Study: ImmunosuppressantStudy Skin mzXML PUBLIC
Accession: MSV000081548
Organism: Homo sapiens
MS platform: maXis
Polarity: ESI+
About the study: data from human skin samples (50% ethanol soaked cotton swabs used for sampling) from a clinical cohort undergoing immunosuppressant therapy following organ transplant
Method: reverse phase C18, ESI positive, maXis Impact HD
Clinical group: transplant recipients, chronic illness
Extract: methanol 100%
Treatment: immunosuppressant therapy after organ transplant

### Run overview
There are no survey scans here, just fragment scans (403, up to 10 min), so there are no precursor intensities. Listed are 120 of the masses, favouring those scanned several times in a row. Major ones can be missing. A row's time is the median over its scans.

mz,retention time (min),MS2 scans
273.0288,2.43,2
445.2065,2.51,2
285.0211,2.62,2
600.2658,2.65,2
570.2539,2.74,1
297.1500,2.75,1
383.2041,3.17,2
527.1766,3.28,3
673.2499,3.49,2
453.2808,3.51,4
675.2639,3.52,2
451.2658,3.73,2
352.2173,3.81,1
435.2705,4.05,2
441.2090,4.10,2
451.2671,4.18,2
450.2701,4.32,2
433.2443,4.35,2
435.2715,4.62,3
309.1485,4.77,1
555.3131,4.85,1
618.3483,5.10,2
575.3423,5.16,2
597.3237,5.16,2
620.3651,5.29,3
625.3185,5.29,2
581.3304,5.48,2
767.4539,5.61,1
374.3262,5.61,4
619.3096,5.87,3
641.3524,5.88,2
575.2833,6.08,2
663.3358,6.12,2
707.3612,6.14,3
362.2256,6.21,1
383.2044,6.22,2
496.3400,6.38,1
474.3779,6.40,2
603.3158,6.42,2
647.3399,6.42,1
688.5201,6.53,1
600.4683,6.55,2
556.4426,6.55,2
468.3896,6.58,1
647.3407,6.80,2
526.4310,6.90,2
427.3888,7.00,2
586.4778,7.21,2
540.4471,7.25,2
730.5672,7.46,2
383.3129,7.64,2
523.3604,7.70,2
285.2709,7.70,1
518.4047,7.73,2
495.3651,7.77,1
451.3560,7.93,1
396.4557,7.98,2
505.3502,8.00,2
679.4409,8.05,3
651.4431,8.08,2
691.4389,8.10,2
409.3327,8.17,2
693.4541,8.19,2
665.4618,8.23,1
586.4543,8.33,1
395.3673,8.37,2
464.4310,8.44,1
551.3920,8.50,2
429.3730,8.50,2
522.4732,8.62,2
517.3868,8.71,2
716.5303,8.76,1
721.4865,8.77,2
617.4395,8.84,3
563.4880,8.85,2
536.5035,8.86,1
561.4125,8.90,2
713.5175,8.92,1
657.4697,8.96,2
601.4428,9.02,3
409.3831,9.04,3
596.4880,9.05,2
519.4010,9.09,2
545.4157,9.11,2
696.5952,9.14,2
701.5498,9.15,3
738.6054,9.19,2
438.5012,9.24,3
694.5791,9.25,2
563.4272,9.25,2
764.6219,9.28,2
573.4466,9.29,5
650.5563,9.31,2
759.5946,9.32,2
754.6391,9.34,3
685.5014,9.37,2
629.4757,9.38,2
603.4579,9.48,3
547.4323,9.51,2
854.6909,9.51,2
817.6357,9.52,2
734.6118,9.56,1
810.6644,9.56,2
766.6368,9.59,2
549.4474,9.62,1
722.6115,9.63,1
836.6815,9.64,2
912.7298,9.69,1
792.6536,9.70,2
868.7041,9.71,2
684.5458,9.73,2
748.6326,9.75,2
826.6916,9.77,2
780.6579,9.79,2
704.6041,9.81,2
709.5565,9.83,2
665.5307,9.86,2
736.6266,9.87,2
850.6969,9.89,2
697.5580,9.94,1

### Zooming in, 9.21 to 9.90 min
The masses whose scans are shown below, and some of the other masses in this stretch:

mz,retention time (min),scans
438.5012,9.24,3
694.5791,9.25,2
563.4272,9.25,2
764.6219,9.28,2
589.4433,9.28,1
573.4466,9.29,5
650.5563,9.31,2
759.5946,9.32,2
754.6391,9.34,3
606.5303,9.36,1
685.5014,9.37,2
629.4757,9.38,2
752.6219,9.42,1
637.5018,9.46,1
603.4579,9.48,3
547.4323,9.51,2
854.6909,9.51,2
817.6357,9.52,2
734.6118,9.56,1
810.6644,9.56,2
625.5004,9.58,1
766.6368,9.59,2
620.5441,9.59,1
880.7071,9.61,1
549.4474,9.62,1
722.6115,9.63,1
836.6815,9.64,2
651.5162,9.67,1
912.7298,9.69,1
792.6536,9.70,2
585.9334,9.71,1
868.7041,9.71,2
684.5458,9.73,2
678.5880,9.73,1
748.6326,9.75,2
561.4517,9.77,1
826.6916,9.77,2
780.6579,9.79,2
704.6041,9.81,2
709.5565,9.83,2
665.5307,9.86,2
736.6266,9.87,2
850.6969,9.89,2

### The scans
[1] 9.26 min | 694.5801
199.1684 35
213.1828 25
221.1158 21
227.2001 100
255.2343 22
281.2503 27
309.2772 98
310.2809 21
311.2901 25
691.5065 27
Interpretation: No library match. No confident formula.

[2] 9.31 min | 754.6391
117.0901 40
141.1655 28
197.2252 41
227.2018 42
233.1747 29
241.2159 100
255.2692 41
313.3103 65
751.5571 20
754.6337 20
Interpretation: Tentative composition C41H88NO10+. This spectrum alone may not be enough to confirm it. Estimated probability 0.52.
Peak formulas, by exact mass:
  m/z 117.0901 C6H13O2+
  m/z 197.2252 C14H29+
  m/z 227.2018 C14H27O2+
  m/z 233.1747 C12H25O4+
  m/z 241.2159 C15H29O2+
  m/z 255.2692 C17H35O+
  m/z 313.3103 C20H41O2+
  m/z 754.6337 C41H88NO10+ precursor

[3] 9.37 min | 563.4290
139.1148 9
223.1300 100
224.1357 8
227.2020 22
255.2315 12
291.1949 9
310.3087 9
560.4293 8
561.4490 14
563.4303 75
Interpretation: Tentative composition C32H60NaO6+. Estimated probability 0.56.
Peak formulas, by exact mass:
  m/z 223.1300 C11H20NaO3+
  m/z 227.2020 C14H27O2+
  m/z 255.2315 C16H31O2+
  m/z 563.4303 C32H60NaO6+ precursor

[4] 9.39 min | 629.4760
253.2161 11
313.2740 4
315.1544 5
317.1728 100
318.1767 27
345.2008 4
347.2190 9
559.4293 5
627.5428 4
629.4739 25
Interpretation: Ion C37H66NaO6+, likely [M+Na]+ of C37H66O6; structure open. This ion alone may not settle the call. Estimated probability 0.76.
Peak formulas, by exact mass:
  m/z 253.2161 C16H29O2+
  m/z 313.2740 C19H37O3+
  m/z 347.2190 C19H32NaO4+
  m/z 629.4739 C37H66NaO6+ precursor

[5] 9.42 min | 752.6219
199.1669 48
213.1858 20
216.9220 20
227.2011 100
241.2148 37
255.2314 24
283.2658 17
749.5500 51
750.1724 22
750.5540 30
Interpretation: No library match. No confident formula.

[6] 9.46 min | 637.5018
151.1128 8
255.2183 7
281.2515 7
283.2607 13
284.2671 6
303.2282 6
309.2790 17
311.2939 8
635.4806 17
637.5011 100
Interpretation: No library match. No confident formula. Low-mass fragments fit 151.1128 C10H15O+.

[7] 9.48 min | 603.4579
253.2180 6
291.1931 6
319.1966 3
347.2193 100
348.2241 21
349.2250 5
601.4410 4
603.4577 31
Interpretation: Tentative composition C37H63O6+. A better scan would help confirm this.

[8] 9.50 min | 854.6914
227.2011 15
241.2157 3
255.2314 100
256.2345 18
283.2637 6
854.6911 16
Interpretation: Ion C46H96NO12+, likely [M+NH4]+ of C46H92O12; structure open. Estimated probability 0.89. Class: Fatty Acyls.
Ranked candidates for C46H92O12 [M+NH4]+:
  CCCCCCCCCCCCCC(=O)OCCOCCOCCOCCOCCOCCOCCOCCOCCOCCOCCCCCCCCCCCC (in silico) 15%
  CCCCCCCCCCCCCCOCCOCCOCCOCCOCCOCCOCCOCCOCCOCCOC(=O)CCCCCCCCCCC (in silico) 6%
  none of these 79%
Peak formulas, by exact mass:
  m/z 227.2011 C14H27O2+
  m/z 255.2314 C16H31O2+
  m/z 283.2637 C18H35O2+
  m/z 854.6911 C46H96NO12+ precursor

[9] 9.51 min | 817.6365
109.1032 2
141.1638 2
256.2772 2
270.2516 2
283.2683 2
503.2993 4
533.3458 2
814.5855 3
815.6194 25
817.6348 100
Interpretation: Tentative composition C44H90NaO11+. This ion alone may not settle the call.

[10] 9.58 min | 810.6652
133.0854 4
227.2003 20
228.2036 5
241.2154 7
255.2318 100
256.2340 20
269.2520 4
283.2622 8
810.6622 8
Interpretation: Ion C44H92NO11+, likely [M+NH4]+ of C44H88O11; structure open. Estimated probability 0.81. Class: Fatty Acyls.
Ranked candidates for C44H88O11 [M+NH4]+:
  CCCCCCCCCCCCCC(=O)OCCOCCOCCOCCOCCOCCOCCOCCOCCOCCCCCCCCCCCC (in silico) 14%
  CCCCCCCCCCCCCCOCCOCCOCCOCCOCCOCCOCCOCCOCCOC(=O)CCCCCCCCCCC (in silico) 6%
  none of these 80%
Peak formulas, by exact mass:
  m/z 227.2003 C14H27O2+
  m/z 241.2154 C15H29O2+
  m/z 255.2318 C16H31O2+
  m/z 283.2622 C18H35O2+
  m/z 810.6622 C44H92NO11+ precursor

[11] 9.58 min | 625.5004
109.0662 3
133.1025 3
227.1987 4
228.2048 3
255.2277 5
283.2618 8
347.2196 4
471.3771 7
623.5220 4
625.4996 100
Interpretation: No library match. No confident formula.

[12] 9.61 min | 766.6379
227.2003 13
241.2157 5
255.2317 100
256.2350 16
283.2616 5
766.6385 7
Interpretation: Tentative composition C42H88NO10+. Estimated probability 0.66.
Ranked candidates for C42H84O10 [M+NH4]+:
  CCCCCCCCCCCCCC(=O)OCCOCCOCCOCCOCCOCCOCCOCCOCCCCCCCCCCCC (in silico) 14%
  CCCCCCCCCCCCCCOCCOCCOCCOCCOCCOCCOCCOCCOC(=O)CCCCCCCCCCC (in silico) 3%
  none of these 83%
Peak formulas, by exact mass:
  m/z 227.2003 C14H27O2+
  m/z 241.2157 C15H29O2+
  m/z 255.2317 C16H31O2+
  m/z 283.2616 C18H35O2+
  m/z 766.6385 C42H88NO10+ precursor

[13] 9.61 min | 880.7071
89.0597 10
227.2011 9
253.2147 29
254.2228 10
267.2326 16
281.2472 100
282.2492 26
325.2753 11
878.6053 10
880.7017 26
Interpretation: Tentative composition C48H98NO12+. This spectrum alone may not be enough to confirm it. Estimated probability 0.53.
Ranked candidates for C48H94O12 [M+NH4]+:
  CCCCCCCCCCCCCCCCCC(=O)OCCOCCOCCOCCOCCOCCOCCOCCOCCOC(=O)CCCCCCCCCCC 22%
  none of these 78%
Peak formulas, by exact mass:
  m/z 227.2011 C14H27O2+
  m/z 253.2147 C16H29O2+
  m/z 267.2326 C17H31O2+
  m/z 281.2472 C18H33O2+
  m/z 325.2753 C20H37O3+
  m/z 880.7017 C48H98NO12+ precursor

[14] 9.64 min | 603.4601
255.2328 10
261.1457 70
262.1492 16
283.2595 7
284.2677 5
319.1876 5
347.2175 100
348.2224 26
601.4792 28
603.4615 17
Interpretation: Tentative composition C37H63O6+. A better scan would help confirm this. Some main peaks are unassigned, so the spectrum may be mixed.

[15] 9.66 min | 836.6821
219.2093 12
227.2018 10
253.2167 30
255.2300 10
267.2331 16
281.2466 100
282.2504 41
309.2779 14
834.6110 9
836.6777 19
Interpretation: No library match. No confident formula.

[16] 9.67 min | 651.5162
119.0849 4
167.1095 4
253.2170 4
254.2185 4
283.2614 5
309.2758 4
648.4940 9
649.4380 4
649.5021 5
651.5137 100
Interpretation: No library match. No confident formula. Low-mass fragments fit 119.0849 C9H11+.

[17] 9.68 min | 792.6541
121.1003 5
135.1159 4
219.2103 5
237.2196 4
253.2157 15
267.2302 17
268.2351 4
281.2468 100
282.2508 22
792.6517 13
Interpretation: Tentative composition C44H90NO10+. Estimated probability 0.54.
Ranked candidates for C44H86O10 [M+NH4]+:
  CCCCCCC=CCCCCCCCC(=O)OCCOCCOCCOCCOCCOCCOCCOCCOCCCCCCCCCCCC (in silico) 19%
  none of these 81%
Peak formulas, by exact mass:
  m/z 121.1003 C9H13+
  m/z 135.1159 C10H15+
  m/z 219.2103 C16H27+
  m/z 253.2157 C16H29O2+
  m/z 281.2468 C18H33O2+
  m/z 792.6517 C44H90NO10+ precursor

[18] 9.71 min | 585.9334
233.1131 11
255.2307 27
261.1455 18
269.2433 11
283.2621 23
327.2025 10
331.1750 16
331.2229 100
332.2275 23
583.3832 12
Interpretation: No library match. No confident formula.

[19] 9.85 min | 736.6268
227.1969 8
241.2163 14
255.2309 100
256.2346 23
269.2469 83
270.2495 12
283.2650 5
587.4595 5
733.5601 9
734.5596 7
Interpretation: Tentative composition C41H86NO9+. Estimated probability 0.58.
Ranked candidates for C41H82O9 [M+NH4]+:
  CCCCCCCCCCCCCOCCOCCOCCOCCOCCOCCOCCOC(=O)CCCCCCCCCCCCC (in silico) 16%
  none of these 84%
Peak formulas, by exact mass:
  m/z 241.2163 C15H29O2+
  m/z 255.2309 C16H31O2+
  m/z 269.2469 C17H33O2+
  m/z 283.2650 C18H35O2+

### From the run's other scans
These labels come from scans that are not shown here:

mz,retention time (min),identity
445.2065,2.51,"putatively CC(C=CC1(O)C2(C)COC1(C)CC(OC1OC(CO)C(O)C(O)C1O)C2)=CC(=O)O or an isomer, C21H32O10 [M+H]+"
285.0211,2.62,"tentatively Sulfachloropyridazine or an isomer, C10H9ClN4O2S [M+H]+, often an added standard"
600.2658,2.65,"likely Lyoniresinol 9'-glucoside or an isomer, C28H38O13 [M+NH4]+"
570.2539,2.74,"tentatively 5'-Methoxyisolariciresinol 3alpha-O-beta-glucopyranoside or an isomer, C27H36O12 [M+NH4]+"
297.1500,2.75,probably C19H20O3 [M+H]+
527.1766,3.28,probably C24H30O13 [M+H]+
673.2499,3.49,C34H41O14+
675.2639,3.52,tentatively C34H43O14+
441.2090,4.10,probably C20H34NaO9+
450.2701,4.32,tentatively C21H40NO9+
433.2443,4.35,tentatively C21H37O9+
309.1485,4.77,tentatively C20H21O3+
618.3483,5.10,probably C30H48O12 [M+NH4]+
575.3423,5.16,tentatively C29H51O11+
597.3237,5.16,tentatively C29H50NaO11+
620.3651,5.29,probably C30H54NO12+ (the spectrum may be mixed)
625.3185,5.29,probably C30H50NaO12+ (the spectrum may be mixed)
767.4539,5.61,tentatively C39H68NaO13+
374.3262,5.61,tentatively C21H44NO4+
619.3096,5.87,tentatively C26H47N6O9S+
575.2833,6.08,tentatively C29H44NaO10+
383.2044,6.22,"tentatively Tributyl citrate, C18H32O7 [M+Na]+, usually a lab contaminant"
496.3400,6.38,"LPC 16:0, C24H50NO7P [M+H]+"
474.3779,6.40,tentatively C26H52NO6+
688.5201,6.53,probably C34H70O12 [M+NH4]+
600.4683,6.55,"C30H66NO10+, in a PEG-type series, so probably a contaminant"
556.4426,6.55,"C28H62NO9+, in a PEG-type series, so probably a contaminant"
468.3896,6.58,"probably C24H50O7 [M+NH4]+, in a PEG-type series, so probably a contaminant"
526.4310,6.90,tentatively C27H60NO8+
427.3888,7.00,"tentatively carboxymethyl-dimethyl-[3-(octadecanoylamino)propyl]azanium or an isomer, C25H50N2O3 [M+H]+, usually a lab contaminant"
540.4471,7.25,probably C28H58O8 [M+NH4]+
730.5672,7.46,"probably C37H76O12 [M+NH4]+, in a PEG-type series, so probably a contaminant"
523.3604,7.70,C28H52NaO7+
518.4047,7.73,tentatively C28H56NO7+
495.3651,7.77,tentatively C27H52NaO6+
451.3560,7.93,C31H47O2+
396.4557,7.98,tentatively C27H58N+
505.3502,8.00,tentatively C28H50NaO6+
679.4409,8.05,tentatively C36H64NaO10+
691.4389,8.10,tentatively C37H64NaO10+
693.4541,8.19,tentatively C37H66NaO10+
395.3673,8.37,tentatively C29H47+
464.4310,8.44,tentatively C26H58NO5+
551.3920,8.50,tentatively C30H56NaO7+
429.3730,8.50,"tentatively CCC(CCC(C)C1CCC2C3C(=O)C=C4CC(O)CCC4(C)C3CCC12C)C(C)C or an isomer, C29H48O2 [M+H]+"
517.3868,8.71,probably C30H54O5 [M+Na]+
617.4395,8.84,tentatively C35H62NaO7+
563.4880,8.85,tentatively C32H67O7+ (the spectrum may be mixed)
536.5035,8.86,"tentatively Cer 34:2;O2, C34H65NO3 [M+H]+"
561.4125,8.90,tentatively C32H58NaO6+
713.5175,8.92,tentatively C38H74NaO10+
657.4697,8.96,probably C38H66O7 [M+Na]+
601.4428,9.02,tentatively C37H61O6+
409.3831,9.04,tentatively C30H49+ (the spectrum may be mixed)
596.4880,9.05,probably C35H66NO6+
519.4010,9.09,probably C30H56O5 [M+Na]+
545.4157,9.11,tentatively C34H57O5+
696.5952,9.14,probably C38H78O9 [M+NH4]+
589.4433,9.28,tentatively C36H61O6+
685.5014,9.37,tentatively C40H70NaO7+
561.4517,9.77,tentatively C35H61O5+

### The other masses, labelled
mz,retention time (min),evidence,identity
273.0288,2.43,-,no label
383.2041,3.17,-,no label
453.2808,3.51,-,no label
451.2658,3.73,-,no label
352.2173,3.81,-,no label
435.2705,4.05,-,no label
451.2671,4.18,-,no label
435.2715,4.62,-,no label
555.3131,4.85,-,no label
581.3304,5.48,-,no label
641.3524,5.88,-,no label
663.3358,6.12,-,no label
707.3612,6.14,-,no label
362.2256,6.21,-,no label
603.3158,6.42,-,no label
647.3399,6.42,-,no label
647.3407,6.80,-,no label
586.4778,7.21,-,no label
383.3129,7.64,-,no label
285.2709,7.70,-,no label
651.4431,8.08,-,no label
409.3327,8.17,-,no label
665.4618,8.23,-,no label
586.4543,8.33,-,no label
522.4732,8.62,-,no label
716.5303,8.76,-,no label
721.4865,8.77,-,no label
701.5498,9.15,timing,probably [M+Na]+ of the molecule that gives 696.5952 (C38H78O9)
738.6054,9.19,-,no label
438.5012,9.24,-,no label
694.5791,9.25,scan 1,no label
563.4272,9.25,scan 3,tentatively C32H60NaO6+
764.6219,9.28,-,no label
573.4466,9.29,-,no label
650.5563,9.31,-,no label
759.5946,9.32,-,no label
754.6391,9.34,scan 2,tentatively C41H88NO10+
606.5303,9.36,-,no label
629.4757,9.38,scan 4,probably C37H66O6 [M+Na]+
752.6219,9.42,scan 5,no label
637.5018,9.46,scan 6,no label
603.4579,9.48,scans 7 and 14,tentatively C37H63O6+
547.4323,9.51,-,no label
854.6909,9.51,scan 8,"probably C46H92O12 [M+NH4]+, in a PEG-type series, so probably a contaminant"
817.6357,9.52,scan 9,tentatively C44H90NaO11+
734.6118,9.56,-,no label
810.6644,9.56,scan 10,"probably C44H88O11 [M+NH4]+, in a PEG-type series, so probably a contaminant"
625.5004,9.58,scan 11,no label
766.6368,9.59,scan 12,"tentatively C42H88NO10+, in a PEG-type series, so probably a contaminant"
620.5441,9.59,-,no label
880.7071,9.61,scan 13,tentatively C48H98NO12+
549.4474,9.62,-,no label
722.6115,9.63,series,"likely an ethoxylated polymer, in a series 44.026 Da apart in neutral mass"
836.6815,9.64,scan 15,no label
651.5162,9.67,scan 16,no label
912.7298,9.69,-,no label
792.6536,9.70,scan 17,tentatively C44H90NO10+
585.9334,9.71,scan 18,no label
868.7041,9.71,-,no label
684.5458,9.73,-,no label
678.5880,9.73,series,"likely an ethoxylated polymer, in a series 44.026 Da apart in neutral mass"
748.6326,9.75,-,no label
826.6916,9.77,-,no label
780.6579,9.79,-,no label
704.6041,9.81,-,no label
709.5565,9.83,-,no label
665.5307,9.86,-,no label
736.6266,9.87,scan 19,tentatively C41H86NO9+
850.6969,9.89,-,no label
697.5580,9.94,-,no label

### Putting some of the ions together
- At 9.14 min, 2 masses probably come from one molecule, C38H78O9: 696.5952 [M+NH4]+ and 701.5498 [M+Na]+.